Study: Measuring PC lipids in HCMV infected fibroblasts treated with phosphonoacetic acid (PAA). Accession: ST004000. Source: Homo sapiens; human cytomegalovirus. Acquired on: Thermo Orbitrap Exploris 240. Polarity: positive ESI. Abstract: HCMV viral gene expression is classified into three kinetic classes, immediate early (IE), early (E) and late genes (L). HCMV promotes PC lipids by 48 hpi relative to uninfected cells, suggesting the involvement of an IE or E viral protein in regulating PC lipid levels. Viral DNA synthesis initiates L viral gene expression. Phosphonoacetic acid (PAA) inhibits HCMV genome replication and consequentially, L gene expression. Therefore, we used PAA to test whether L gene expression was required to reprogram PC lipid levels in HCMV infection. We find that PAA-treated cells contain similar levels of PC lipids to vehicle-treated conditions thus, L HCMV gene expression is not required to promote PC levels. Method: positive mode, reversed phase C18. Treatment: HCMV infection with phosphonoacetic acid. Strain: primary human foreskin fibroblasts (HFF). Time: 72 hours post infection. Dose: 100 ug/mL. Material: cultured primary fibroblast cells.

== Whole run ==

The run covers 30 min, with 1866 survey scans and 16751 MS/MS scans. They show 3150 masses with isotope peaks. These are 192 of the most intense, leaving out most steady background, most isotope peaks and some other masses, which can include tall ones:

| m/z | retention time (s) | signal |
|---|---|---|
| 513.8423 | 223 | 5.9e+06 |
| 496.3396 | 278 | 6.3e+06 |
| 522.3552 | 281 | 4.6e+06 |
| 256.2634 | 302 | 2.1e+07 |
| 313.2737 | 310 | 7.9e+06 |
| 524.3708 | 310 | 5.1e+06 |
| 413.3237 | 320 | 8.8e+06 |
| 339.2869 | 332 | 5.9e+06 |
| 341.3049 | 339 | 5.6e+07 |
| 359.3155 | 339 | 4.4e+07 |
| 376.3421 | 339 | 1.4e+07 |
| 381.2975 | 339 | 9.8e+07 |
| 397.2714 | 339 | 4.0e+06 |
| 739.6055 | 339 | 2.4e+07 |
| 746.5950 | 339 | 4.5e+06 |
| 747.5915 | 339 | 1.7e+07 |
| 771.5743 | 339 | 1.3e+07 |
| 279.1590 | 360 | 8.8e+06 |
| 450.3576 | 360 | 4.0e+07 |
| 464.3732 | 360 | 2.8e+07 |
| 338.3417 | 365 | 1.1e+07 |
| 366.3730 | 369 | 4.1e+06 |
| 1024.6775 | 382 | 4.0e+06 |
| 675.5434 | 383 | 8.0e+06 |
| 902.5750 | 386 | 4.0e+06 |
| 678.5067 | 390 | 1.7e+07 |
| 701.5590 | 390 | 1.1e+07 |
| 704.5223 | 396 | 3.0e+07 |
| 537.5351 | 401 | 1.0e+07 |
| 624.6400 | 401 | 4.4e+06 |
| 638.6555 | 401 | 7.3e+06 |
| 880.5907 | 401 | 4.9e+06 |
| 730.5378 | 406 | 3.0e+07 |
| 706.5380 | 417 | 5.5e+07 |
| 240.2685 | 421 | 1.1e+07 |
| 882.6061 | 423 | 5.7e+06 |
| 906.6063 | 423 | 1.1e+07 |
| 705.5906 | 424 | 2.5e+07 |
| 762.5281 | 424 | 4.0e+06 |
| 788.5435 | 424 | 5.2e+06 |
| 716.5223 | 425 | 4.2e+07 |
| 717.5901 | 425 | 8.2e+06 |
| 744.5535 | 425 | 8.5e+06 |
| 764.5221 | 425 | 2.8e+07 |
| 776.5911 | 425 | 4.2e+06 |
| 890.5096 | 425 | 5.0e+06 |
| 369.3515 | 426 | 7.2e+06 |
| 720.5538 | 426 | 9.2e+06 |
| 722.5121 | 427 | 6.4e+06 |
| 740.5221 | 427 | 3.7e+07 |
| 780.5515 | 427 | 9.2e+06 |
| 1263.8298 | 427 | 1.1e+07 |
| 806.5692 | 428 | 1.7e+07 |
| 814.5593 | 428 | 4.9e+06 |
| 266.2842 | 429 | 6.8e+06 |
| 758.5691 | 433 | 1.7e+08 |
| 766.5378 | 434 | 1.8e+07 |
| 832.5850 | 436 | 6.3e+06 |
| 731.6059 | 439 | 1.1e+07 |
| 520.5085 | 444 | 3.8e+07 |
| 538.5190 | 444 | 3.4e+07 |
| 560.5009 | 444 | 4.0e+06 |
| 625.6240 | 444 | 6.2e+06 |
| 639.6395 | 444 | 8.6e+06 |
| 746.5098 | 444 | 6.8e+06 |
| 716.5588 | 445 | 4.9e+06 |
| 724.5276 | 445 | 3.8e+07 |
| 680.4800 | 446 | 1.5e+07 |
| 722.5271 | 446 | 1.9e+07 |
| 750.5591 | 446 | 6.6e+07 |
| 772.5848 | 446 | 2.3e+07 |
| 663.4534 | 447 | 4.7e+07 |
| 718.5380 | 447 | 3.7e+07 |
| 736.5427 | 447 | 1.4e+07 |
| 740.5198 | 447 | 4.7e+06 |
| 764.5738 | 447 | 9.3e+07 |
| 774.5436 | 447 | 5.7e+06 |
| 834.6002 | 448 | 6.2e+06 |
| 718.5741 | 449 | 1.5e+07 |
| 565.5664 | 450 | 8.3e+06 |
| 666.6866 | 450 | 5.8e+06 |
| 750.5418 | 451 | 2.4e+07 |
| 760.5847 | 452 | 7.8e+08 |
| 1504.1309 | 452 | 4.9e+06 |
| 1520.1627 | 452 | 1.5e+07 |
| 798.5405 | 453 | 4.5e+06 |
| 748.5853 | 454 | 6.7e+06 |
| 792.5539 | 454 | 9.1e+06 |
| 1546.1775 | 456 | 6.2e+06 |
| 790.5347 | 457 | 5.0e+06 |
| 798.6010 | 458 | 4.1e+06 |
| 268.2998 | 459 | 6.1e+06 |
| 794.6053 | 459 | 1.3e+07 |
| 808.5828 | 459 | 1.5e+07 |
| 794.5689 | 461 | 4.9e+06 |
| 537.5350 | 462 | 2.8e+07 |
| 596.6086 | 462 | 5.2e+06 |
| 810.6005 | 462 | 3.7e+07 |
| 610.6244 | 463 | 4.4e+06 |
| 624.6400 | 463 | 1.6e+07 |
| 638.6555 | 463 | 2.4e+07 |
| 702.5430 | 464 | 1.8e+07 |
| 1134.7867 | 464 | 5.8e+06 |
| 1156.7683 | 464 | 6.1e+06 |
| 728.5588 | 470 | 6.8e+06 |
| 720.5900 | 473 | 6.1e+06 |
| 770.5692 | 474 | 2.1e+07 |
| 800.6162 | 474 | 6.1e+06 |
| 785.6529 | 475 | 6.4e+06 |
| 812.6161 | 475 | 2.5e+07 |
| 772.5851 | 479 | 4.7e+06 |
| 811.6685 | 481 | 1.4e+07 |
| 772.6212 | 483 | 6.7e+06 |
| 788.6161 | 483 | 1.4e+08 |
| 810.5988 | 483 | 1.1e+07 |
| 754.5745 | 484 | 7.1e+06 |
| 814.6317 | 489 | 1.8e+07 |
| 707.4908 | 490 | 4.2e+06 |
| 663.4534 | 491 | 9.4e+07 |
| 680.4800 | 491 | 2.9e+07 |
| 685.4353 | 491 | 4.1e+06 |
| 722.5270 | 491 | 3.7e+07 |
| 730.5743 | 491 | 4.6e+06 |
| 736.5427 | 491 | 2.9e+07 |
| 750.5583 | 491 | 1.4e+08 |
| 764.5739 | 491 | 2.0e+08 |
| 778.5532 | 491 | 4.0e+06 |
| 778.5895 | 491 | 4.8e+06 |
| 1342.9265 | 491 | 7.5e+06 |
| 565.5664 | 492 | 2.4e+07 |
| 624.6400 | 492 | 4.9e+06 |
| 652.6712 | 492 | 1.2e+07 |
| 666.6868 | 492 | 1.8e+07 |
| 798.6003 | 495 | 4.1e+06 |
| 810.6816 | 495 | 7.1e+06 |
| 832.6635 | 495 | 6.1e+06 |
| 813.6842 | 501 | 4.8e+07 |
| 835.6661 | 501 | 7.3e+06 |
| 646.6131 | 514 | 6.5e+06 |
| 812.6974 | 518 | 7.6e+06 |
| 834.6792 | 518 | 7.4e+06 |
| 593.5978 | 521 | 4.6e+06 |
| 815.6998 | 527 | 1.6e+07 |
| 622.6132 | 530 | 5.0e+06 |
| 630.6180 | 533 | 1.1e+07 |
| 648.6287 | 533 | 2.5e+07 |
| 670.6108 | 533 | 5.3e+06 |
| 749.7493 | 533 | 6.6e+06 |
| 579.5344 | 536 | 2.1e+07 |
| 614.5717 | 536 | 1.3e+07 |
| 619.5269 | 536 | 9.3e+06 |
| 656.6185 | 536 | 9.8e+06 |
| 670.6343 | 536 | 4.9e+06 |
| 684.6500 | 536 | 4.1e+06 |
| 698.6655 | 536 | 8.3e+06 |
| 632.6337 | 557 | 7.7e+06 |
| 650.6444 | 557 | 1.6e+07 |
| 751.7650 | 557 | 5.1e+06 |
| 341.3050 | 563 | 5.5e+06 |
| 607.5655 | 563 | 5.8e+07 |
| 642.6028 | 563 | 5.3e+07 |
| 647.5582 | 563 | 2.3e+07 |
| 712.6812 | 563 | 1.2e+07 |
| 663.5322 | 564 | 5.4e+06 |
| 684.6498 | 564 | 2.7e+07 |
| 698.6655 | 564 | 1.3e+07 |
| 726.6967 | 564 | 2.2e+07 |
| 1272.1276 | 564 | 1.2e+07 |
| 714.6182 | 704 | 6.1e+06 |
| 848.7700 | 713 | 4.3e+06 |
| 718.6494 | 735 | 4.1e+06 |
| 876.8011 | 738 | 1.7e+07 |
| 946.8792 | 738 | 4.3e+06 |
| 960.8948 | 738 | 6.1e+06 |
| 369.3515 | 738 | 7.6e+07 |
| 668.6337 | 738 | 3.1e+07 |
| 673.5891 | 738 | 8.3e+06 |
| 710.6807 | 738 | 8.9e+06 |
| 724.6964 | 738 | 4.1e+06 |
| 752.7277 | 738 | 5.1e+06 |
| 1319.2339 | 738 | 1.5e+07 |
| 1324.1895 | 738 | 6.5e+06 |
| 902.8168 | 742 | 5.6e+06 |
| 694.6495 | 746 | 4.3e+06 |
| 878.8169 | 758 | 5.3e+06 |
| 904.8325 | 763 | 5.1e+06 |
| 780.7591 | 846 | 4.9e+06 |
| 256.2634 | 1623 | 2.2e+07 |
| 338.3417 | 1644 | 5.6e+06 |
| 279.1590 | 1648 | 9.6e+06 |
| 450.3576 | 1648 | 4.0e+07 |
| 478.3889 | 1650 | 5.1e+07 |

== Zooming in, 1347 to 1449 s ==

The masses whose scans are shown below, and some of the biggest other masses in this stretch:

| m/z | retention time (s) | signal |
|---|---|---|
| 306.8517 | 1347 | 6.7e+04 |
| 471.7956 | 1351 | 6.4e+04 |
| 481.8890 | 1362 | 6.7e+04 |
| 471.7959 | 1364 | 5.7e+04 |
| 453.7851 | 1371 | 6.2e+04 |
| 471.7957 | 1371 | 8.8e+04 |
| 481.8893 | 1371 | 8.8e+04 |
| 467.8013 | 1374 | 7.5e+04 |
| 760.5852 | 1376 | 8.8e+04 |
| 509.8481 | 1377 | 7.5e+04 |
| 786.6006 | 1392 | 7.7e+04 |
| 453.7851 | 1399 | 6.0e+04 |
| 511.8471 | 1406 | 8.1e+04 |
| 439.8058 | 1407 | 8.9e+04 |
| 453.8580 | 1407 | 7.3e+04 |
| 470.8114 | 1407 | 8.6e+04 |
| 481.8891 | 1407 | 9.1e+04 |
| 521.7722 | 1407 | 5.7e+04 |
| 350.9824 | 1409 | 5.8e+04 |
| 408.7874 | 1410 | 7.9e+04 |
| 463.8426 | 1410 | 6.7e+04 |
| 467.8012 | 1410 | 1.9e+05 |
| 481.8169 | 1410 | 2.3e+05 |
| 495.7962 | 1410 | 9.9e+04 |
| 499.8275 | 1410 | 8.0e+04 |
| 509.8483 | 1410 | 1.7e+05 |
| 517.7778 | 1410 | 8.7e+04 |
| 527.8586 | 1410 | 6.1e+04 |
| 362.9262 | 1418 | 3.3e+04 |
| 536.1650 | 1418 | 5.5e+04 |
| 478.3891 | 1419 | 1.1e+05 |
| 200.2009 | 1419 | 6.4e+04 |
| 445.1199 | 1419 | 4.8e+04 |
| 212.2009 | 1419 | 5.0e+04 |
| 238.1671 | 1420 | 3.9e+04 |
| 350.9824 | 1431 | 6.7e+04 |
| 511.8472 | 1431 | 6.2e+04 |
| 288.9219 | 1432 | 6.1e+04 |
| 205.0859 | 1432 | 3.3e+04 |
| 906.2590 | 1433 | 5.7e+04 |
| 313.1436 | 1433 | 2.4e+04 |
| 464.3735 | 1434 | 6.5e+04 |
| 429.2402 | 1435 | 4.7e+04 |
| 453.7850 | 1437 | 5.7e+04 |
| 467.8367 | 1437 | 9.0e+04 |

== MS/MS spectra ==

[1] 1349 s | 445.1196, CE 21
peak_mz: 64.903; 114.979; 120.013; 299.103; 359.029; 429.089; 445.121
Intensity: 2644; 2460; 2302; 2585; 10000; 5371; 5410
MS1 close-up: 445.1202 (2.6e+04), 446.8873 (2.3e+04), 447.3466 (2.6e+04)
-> Reads as siloxane background ion. A better scan would help confirm this.

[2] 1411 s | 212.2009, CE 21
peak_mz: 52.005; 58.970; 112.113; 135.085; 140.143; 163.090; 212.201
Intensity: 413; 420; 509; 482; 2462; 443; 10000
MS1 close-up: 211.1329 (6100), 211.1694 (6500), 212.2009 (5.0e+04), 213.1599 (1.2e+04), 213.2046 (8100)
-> Tentative composition C13H26NO+.
Assigned peaks:
- m/z 212.201 C13H26NO+ (precursor)
- m/z 140.143 C9H18N+ (loss of C4H8O)
- m/z 112.113 C7H14N+

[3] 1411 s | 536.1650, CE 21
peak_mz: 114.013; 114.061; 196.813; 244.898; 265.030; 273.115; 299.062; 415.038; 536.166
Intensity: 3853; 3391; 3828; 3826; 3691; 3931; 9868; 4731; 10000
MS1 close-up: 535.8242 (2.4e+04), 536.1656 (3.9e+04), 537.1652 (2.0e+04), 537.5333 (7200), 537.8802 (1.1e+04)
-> Reads as siloxane background ion. A better scan would help confirm this.

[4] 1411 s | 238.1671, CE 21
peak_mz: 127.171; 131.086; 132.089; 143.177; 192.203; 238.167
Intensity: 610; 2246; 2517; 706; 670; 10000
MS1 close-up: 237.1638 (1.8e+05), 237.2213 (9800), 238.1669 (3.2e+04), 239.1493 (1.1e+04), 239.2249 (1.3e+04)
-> Tentative composition C18H21+. What was isolated is the M+1 isotope of that ion.

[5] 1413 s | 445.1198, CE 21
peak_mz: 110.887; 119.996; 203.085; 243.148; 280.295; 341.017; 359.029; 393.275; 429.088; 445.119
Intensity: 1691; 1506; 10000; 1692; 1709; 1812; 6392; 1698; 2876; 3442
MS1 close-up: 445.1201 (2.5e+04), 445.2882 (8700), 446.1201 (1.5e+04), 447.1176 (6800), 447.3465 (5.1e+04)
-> Reads as siloxane background ion.

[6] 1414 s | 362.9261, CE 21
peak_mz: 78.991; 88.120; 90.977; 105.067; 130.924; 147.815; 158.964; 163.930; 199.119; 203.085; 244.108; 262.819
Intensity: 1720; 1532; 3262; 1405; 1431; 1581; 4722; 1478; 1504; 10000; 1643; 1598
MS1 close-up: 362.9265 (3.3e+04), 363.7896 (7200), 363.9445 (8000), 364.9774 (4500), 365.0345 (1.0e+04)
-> Reads as salt cluster ion.

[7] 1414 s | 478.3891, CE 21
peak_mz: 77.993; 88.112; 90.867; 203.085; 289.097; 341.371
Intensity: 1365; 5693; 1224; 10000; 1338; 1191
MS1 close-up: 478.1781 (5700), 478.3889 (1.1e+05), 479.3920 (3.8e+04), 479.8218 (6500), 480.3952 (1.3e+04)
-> Tentative composition C29H52NO4+.

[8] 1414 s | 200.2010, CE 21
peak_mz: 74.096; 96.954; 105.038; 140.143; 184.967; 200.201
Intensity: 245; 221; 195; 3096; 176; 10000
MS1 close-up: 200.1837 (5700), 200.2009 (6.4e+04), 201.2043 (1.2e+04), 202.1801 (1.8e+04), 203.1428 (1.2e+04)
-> Ion formula C12H26NO+; adduct and structure open.
Assigned peaks:
- m/z 200.201 C12H26NO+ (precursor)
- m/z 140.143 C9H18N+ (loss of C3H8O)
- m/z 74.096 C4H12N+

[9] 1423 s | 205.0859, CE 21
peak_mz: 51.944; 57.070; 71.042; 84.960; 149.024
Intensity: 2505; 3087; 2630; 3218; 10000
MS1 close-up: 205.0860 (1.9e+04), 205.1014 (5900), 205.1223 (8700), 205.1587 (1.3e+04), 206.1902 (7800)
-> Ion formula C12H13O3+; adduct and structure open.
Assigned peaks:
- m/z 149.024 C8H5O3+ (loss of C4H8)
- m/z 57.070 C4H9+

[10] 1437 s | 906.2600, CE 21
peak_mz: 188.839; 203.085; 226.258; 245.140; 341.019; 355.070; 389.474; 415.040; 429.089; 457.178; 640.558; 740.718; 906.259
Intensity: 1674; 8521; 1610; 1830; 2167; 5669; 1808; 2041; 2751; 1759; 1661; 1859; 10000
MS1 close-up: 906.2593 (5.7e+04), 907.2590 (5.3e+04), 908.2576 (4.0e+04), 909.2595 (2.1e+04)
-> Reads as siloxane background ion. A better scan would help confirm this.

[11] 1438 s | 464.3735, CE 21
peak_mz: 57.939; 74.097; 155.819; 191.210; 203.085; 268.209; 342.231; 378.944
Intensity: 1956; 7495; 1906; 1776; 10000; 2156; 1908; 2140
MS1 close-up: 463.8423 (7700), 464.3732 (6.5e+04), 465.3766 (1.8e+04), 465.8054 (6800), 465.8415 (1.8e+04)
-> Ion formula C28H50NO4+; adduct and structure open.

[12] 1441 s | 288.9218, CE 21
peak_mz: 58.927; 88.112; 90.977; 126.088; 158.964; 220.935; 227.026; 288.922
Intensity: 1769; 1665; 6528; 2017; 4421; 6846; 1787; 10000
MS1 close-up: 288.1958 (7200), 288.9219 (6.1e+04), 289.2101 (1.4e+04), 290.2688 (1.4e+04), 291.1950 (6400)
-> Reads as inorganic or metal-containing ion.

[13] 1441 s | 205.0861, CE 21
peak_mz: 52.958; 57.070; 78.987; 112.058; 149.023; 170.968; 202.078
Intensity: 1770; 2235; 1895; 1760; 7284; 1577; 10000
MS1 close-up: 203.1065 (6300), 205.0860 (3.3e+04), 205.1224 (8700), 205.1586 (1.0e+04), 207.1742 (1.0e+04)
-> Tentative composition C12H13O3+.

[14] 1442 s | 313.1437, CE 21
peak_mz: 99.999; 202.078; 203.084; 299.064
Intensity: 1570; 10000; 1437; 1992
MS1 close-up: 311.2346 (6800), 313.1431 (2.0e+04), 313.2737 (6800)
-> Tentative composition C19H21O4+. A better scan would help confirm this.
Assigned peaks:
- m/z 202.078 C16H10+•

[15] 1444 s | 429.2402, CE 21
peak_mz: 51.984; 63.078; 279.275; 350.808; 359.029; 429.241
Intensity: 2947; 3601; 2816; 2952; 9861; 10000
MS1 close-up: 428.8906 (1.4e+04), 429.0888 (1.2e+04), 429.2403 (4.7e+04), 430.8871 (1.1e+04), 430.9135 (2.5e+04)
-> Reads as siloxane background ion. A better scan would help confirm this.

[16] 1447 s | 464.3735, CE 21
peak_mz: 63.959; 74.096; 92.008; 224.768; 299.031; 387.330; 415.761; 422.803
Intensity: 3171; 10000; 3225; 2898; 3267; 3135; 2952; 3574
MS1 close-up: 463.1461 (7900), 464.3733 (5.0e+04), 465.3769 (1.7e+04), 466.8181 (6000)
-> Tentative composition C28H50NO4+. Some main peaks are unassigned, so the spectrum may be mixed.

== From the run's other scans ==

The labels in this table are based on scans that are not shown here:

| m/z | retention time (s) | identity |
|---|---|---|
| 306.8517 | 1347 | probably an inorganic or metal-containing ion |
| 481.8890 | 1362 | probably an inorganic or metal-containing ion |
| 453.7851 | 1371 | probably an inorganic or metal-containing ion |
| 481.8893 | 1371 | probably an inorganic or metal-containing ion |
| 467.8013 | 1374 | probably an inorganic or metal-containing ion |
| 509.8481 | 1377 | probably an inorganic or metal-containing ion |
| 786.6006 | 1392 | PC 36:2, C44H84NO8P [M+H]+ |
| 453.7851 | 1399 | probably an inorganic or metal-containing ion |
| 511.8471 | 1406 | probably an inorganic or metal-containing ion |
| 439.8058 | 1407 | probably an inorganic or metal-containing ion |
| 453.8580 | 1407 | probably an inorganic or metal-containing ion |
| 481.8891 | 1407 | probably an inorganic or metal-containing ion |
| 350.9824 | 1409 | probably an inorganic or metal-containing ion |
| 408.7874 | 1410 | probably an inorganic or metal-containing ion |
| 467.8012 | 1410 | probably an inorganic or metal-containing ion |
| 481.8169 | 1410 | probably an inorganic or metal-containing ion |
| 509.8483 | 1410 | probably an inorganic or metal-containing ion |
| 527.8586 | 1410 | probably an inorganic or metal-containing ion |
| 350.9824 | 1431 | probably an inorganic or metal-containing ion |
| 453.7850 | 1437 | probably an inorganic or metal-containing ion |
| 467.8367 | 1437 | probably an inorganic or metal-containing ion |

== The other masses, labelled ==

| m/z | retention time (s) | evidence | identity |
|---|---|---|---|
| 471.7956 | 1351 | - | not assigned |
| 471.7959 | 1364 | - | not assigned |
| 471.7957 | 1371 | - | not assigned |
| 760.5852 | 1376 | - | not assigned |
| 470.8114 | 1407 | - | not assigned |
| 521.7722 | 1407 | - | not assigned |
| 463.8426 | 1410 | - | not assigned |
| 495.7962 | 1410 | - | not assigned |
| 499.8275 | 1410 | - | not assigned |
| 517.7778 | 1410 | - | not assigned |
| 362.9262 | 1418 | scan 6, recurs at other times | probably a salt cluster ion (perhaps background, or a peak's tail) |
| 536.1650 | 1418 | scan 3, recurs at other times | probably a siloxane background ion (perhaps background, or a peak's tail) |
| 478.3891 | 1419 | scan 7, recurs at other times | tentatively C29H52NO4+ (perhaps background, or a peak's tail) |
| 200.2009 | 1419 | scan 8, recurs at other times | C12H26NO+ (perhaps background, or a peak's tail) |
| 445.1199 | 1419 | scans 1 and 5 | probably a siloxane background ion |
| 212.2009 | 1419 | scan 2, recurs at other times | tentatively C13H26NO+ (perhaps background, or a peak's tail) |
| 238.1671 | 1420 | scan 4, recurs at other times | perhaps an isotope peak of C18H21+ (perhaps background, or a peak's tail) |
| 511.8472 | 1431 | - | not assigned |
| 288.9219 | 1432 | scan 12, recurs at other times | probably an inorganic or metal-containing ion (perhaps background, or a peak's tail) |
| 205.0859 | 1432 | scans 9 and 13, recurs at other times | C12H13O3+ (perhaps background, or a peak's tail) |
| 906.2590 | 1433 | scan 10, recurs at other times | probably a siloxane background ion (perhaps background, or a peak's tail) |
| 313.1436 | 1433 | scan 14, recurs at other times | tentatively C19H21O4+ (perhaps background, or a peak's tail) |
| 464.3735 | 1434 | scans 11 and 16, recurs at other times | probably C28H50NO4+ (perhaps background, or a peak's tail) |
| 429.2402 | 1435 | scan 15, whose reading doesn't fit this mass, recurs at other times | not assigned (perhaps background, or a peak's tail) |